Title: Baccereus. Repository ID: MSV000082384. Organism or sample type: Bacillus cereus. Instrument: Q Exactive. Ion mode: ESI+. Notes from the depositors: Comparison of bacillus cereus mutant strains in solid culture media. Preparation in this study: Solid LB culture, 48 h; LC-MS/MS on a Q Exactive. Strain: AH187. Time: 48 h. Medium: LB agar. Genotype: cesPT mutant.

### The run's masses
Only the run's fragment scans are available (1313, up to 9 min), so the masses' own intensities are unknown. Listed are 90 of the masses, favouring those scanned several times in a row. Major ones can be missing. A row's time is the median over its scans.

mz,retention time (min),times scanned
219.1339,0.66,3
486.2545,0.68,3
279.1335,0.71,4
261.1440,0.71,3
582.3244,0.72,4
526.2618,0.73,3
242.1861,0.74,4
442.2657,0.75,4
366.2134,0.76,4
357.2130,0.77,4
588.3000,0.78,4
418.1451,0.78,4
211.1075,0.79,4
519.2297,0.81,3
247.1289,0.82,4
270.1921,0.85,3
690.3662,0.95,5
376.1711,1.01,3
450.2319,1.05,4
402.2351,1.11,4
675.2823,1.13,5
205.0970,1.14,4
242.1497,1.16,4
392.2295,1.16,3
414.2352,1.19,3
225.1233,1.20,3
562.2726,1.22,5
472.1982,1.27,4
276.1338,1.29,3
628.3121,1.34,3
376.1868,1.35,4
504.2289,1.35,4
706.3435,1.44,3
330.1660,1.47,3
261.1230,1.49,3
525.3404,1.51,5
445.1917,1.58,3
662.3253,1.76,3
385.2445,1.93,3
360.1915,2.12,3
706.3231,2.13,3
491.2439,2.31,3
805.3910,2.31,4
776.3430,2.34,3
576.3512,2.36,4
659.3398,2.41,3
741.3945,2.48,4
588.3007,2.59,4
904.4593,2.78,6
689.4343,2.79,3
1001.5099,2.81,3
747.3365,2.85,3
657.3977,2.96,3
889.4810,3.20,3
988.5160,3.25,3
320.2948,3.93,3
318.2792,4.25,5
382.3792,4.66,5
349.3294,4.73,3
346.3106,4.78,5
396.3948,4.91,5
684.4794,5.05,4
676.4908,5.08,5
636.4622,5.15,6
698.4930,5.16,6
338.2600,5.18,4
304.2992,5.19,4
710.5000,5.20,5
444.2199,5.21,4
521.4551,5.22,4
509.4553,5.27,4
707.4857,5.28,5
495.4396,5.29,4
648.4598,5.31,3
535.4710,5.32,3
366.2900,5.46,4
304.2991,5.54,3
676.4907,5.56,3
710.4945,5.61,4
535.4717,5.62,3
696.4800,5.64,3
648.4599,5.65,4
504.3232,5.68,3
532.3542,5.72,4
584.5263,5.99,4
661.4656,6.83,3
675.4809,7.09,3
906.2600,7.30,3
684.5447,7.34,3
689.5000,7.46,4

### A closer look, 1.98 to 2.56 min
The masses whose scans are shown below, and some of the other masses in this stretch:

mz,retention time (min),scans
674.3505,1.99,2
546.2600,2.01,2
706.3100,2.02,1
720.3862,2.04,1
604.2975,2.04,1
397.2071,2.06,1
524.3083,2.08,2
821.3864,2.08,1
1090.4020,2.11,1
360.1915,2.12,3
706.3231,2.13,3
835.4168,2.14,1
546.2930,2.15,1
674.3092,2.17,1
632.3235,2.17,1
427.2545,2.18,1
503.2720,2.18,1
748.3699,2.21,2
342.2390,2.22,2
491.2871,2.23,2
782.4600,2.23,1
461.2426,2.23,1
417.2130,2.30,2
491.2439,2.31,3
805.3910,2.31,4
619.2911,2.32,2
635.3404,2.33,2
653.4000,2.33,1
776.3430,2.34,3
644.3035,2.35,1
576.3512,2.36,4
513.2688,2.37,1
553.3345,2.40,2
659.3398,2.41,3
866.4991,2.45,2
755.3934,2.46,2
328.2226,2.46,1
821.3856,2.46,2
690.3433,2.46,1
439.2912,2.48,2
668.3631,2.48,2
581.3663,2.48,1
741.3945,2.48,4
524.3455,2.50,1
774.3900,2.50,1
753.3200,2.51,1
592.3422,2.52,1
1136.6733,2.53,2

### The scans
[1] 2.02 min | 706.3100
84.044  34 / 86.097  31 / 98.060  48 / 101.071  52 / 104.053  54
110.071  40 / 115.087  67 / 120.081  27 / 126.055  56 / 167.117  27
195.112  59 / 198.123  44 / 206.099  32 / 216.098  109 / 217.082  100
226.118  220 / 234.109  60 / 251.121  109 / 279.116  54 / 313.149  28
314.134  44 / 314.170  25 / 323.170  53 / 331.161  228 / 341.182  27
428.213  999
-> Small ions: 126.055 C6H8NO2+, 115.087 C5H11N2O+, 101.071 C4H9N2O+.

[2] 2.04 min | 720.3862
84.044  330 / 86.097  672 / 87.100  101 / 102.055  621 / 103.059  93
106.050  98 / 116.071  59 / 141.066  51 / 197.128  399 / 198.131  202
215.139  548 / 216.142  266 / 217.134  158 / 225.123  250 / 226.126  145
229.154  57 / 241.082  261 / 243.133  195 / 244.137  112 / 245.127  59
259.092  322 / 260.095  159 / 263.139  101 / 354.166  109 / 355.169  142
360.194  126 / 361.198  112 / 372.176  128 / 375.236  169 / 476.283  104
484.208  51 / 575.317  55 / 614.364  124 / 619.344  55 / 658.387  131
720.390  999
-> C32H55N7NaO10+; most likely C32H55N7O10 as [M+Na]+. No structure assigned. This scan alone may not settle the call. Confidence 0.77.

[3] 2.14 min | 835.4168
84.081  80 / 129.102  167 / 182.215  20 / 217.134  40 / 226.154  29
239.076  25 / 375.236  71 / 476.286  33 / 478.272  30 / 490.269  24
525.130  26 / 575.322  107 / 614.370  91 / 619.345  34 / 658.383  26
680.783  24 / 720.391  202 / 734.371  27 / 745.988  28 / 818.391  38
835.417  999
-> Precursor loses NH3 to 818.391. C36H60N8NaO13+; most likely C36H60N8O13 as [M+Na]+. No structure assigned. Another ion of the same compound would help confirm this. Confidence 0.89.

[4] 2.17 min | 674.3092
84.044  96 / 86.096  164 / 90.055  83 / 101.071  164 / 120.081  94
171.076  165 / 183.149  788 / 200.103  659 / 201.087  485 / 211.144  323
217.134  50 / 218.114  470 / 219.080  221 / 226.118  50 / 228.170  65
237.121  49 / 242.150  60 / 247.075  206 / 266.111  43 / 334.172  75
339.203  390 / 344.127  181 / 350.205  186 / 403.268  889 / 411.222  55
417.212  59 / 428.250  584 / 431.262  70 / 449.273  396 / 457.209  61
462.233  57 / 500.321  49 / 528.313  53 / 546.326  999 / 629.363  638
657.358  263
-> Precursor loses C12H20O10 to 350.205. Small ions: 171.076 C7H11N2O3+, 120.081 C8H10N+, 101.071 C4H9N2O+, 86.096 C5H12N+, 84.044 C4H6NO+. Candidate ion formulas, none certain: C38H48N3O4S2+, score 0.13.

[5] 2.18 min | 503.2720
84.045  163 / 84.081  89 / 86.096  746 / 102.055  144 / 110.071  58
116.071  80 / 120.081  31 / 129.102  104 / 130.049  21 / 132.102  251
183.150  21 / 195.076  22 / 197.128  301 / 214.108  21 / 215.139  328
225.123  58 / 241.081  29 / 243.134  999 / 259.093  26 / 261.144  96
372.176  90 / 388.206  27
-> Assigned product ions: 243.134 C11H19N2O4+, 215.139 C10H19N2O3+, 197.128 C10H17N2O2+, 132.102 C6H14NO2+, 86.096 C5H12N+, 84.045 C4H6NO+. [M+H]+ of C22H38N4O9; a weak lead is CC(C)CC(N)C(=O)NC(CCC(=O)O)C(=O)NC(CCC(=O)O)C(=O)NC(CC(C)C)C(=O)O or something close to it. Confidence 0.52.
Candidates for C22H38N4O9 [M+H]+, with the chance of each: CC(C)CC(N)C(=O)NC(CCC(=O)O)C(=O)NC(CCC(=O)O)C(=O)NC(CC(C)C)C(=O)O 0.34; none of these 0.66

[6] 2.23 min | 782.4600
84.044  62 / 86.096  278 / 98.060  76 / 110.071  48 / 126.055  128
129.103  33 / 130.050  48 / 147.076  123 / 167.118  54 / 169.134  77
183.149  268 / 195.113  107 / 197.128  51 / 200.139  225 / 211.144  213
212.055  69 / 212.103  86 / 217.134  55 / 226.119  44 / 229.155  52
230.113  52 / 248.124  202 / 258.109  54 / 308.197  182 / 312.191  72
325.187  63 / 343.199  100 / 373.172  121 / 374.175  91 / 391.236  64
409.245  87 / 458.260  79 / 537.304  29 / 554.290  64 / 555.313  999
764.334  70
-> Small ions: 169.134 C9H17N2O+, 147.076 C5H11N2O3+, 126.055 C6H8NO2+, 98.060 C5H8NO+, 86.096 C5H12N+.

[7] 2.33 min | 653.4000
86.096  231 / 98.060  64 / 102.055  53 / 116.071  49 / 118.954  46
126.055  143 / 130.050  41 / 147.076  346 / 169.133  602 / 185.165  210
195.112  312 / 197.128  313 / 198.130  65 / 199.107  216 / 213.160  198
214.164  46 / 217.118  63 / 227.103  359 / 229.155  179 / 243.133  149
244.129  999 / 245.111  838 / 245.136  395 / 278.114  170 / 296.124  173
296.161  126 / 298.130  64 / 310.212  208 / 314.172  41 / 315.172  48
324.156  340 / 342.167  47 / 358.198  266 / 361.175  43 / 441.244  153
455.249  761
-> Small ions: 169.133 C9H17N2O+, 147.076 C5H11N2O3+, 126.055 C6H8NO2+, 98.060 C5H8NO+, 86.096 C5H12N+.

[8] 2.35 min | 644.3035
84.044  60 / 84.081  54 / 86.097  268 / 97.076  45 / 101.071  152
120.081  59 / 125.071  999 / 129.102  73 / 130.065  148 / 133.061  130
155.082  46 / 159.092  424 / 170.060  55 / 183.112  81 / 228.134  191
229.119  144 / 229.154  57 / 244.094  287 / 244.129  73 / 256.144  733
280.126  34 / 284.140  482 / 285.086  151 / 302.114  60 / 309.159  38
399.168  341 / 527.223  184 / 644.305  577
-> C30H42N7O9+; most likely C30H41N7O9 as [M+H]+. No structure assigned. This scan alone may not settle the call. Confidence 0.93.
Candidates for C30H41N7O9 [M+H]+, with the chance of each: CC(C)C(NC(=O)C(CCC(N)=O)NC(=O)C(CC(=O)O)NC(=O)C(Cc1c[nH]c2ccccc12)NC(=O)C1CCCN1)C(=O)O (in silico) 0.18; none of these 0.82

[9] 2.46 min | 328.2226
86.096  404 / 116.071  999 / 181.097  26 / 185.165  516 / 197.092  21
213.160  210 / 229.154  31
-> C16H30N3O4+; most likely C16H29N3O4 as [M+H]+. No structure assigned. Confidence 0.98.
Candidates for C16H29N3O4 [M+H]+, with the chance of each: Ile-Val-Pro, CCC(C)C(N)C(=O)NC(C(=O)N1CCCC1C(=O)O)C(C)C 0.10; Val-Ile-Pro, CCC(C)C(NC(=O)C(N)C(C)C)C(=O)N1CCCC1C(=O)O 0.08; Leu-Val-Pro, CC(C)CC(N)C(=O)NC(C(=O)N1CCCC1C(=O)O)C(C)C 0.06; Val-Leu-Pro, CC(C)CC(NC(=O)C(N)C(C)C)C(=O)N1CCCC1C(=O)O 0.04; none of these 0.72

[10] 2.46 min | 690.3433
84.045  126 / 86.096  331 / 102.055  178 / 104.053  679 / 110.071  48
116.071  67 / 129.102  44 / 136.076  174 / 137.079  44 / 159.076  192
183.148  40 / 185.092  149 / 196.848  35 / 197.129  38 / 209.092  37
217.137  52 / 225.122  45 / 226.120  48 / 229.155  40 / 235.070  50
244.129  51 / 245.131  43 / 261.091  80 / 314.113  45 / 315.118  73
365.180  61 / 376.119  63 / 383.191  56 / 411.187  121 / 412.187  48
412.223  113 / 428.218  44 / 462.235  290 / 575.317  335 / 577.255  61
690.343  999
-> C30H49N7NaO10+; most likely C30H49N7O10 as [M+Na]+. No structure assigned. This scan alone may not settle the call. Confidence 0.88.

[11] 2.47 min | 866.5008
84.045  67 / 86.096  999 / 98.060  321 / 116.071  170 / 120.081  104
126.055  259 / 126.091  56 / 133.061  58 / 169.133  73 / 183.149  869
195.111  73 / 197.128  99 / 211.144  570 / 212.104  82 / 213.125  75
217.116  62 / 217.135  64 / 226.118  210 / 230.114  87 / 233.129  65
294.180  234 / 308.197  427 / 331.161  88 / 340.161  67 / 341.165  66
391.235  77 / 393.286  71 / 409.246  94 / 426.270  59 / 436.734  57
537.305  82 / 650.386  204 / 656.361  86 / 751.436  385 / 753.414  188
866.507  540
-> Small ions: 126.055 C6H8NO2+, 120.081 C8H10N+, 116.071 C5H10NO2+, 98.060 C5H8NO+, 86.096 C5H12N+.

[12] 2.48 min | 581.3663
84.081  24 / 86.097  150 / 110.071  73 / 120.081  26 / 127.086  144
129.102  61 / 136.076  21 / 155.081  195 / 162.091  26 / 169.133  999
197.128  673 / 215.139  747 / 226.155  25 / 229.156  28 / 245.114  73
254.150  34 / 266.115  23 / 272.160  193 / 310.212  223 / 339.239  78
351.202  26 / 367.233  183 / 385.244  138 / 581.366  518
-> Assigned ions: 215.139 C10H19N2O3+, 197.128 C10H17N2O2+, 169.133 C9H17N2O+. [M+H]+ of C28H48N6O7; a weak lead is CC(C)CC(NC(=O)C(NC(=O)C1CCCN1)C(C)C)C(=O)NCC(=O)N1CCCC1C(=O)NC(C(=O)O)C(C)C or something close to it. Confidence 0.51.
Candidates for C28H48N6O7 [M+H]+, with the chance of each: CC(C)CC(NC(=O)C(NC(=O)C1CCCN1)C(C)C)C(=O)NCC(=O)N1CCCC1C(=O)NC(C(=O)O)C(C)C 0.42; none of these 0.58

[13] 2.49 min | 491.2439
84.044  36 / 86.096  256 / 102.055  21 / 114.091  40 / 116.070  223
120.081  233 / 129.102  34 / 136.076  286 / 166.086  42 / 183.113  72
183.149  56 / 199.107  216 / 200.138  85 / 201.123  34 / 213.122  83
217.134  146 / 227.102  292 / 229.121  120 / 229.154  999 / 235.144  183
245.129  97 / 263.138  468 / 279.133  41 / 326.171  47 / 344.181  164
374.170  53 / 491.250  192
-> Small ions: 136.076 C8H10NO+, 120.081 C8H10N+, 116.070 C5H10NO2+, 86.096 C5H12N+.

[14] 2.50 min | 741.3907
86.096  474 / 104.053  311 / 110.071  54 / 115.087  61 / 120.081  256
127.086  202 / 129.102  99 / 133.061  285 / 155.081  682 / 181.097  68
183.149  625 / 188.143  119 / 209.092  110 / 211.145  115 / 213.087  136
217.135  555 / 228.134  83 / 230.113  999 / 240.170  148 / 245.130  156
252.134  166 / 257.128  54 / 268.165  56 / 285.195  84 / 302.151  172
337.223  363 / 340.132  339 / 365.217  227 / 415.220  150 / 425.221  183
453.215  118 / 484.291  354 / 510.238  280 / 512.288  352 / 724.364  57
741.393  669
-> Best ion formula, uncertain: C36H53N8O9+. Confidence 0.55.
Candidates for C36H52N8O9 [M+H]+, with the chance of each: CCC(C)C(NC(=O)C1CCCN1C(=O)CNC(=O)C1CCCN1C(=O)C(N)Cc1ccccc1)C(=O)N1CCCC1C(=O)NC(CC(N)=O)C(=O)O 0.30; none of these 0.70

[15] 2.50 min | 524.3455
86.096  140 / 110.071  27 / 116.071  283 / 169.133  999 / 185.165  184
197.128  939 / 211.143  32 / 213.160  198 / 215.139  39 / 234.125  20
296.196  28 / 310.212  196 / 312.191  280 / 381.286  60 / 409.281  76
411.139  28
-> Assigned ions: 312.191 C15H26N3O4+, 197.128 C10H17N2O2+, 169.133 C9H17N2O+, 116.071 C5H10NO2+. [M+H]+ of C26H45N5O6; a weak lead is CC(C)CC(NC(=O)C(N)C(C)C)C(=O)N1CCCC1C(=O)NC(C(=O)N1CCCC1C(=O)O)C(C)C or something close to it. Confidence 0.59.

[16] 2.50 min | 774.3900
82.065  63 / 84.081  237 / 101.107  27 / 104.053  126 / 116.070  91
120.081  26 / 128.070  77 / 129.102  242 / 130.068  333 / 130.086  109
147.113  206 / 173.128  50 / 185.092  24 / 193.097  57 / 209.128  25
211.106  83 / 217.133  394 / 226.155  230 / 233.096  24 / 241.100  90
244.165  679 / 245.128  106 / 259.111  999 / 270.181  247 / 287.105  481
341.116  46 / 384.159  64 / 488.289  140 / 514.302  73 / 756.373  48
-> Small ions: 147.113 C6H15N2O2+, 129.102 C6H13N2O+, 116.070 C5H10NO2+, 84.081 C5H10N+, 82.065 C5H8N+.

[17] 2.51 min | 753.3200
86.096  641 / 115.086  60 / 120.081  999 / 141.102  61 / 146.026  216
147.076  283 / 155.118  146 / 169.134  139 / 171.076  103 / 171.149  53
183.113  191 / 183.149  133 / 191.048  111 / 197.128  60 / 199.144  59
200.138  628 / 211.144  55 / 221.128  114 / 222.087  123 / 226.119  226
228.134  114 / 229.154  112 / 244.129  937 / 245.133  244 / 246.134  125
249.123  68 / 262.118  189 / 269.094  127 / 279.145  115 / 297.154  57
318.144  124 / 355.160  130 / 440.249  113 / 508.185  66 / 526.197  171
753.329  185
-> Small ions: 169.134 C9H17N2O+, 155.118 C8H15N2O+, 147.076 C5H11N2O3+, 120.081 C8H10N+, 86.096 C5H12N+.

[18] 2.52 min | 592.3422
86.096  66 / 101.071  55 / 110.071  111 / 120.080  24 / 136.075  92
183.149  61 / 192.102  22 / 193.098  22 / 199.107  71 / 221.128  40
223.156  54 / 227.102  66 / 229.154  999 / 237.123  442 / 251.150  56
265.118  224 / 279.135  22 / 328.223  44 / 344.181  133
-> Small ions: 110.071 C5H8N3+, 101.071 C4H9N2O+, 86.096 C5H12N+.

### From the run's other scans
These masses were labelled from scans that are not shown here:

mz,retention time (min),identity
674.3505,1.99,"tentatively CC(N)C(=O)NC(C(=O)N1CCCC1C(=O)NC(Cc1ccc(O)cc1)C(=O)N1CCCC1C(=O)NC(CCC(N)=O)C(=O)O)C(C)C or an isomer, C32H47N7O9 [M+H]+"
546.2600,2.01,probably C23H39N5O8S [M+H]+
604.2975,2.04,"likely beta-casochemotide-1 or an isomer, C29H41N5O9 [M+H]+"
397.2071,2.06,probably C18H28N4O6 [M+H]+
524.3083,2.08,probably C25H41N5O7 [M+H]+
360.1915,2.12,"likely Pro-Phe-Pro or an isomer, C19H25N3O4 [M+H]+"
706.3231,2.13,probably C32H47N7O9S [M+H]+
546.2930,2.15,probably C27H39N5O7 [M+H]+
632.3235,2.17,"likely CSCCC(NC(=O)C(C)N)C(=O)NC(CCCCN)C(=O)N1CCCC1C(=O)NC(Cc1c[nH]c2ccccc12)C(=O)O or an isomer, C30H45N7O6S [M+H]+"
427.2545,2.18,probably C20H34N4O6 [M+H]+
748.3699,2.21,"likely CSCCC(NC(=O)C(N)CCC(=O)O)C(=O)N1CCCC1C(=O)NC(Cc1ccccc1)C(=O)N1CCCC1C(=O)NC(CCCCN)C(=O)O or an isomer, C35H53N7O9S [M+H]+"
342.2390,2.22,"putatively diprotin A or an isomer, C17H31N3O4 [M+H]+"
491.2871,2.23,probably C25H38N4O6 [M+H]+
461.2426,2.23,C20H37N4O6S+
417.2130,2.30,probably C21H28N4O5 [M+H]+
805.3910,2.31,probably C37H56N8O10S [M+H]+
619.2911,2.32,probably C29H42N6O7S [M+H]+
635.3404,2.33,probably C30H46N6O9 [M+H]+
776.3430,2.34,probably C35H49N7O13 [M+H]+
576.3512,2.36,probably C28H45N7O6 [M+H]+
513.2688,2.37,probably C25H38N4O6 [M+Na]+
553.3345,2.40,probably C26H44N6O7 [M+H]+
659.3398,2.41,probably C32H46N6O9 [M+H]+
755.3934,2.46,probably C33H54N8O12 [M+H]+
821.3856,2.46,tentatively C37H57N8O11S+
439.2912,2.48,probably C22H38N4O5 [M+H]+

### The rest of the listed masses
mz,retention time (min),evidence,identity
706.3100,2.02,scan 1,unassigned
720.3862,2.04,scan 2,probably C32H55N7O10 [M+Na]+
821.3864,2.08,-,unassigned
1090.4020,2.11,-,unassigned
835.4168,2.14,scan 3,probably C36H60N8O13 [M+Na]+
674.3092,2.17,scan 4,unassigned
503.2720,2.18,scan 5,"tentatively CC(C)CC(N)C(=O)NC(CCC(=O)O)C(=O)NC(CCC(=O)O)C(=O)NC(CC(C)C)C(=O)O or an isomer, C22H38N4O9 [M+H]+"
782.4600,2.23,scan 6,unassigned
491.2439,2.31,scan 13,unassigned
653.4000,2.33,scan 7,unassigned
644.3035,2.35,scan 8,probably C30H41N7O9 [M+H]+
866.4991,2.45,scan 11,unassigned
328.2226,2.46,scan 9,probably C16H29N3O4 [M+H]+
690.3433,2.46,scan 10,probably C30H49N7O10 [M+Na]+
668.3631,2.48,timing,probably [M+H]+ of the molecule that gives 690.3433 (C30H49N7O10)
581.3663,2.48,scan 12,"tentatively CC(C)CC(NC(=O)C(NC(=O)C1CCCN1)C(C)C)C(=O)NCC(=O)N1CCCC1C(=O)NC(C(=O)O)C(C)C or an isomer, C28H48N6O7 [M+H]+"
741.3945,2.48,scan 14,tentatively C36H53N8O9+
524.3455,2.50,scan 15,"tentatively CC(C)CC(NC(=O)C(N)C(C)C)C(=O)N1CCCC1C(=O)NC(C(=O)N1CCCC1C(=O)O)C(C)C or an isomer, C26H45N5O6 [M+H]+"
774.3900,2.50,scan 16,unassigned
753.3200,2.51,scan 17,unassigned
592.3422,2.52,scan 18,unassigned
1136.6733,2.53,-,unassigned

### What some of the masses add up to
- At 2.46 min, 2 masses probably come from one molecule, C30H49N7O10: 690.3433 [M+Na]+ and 668.3631 [M+H]+.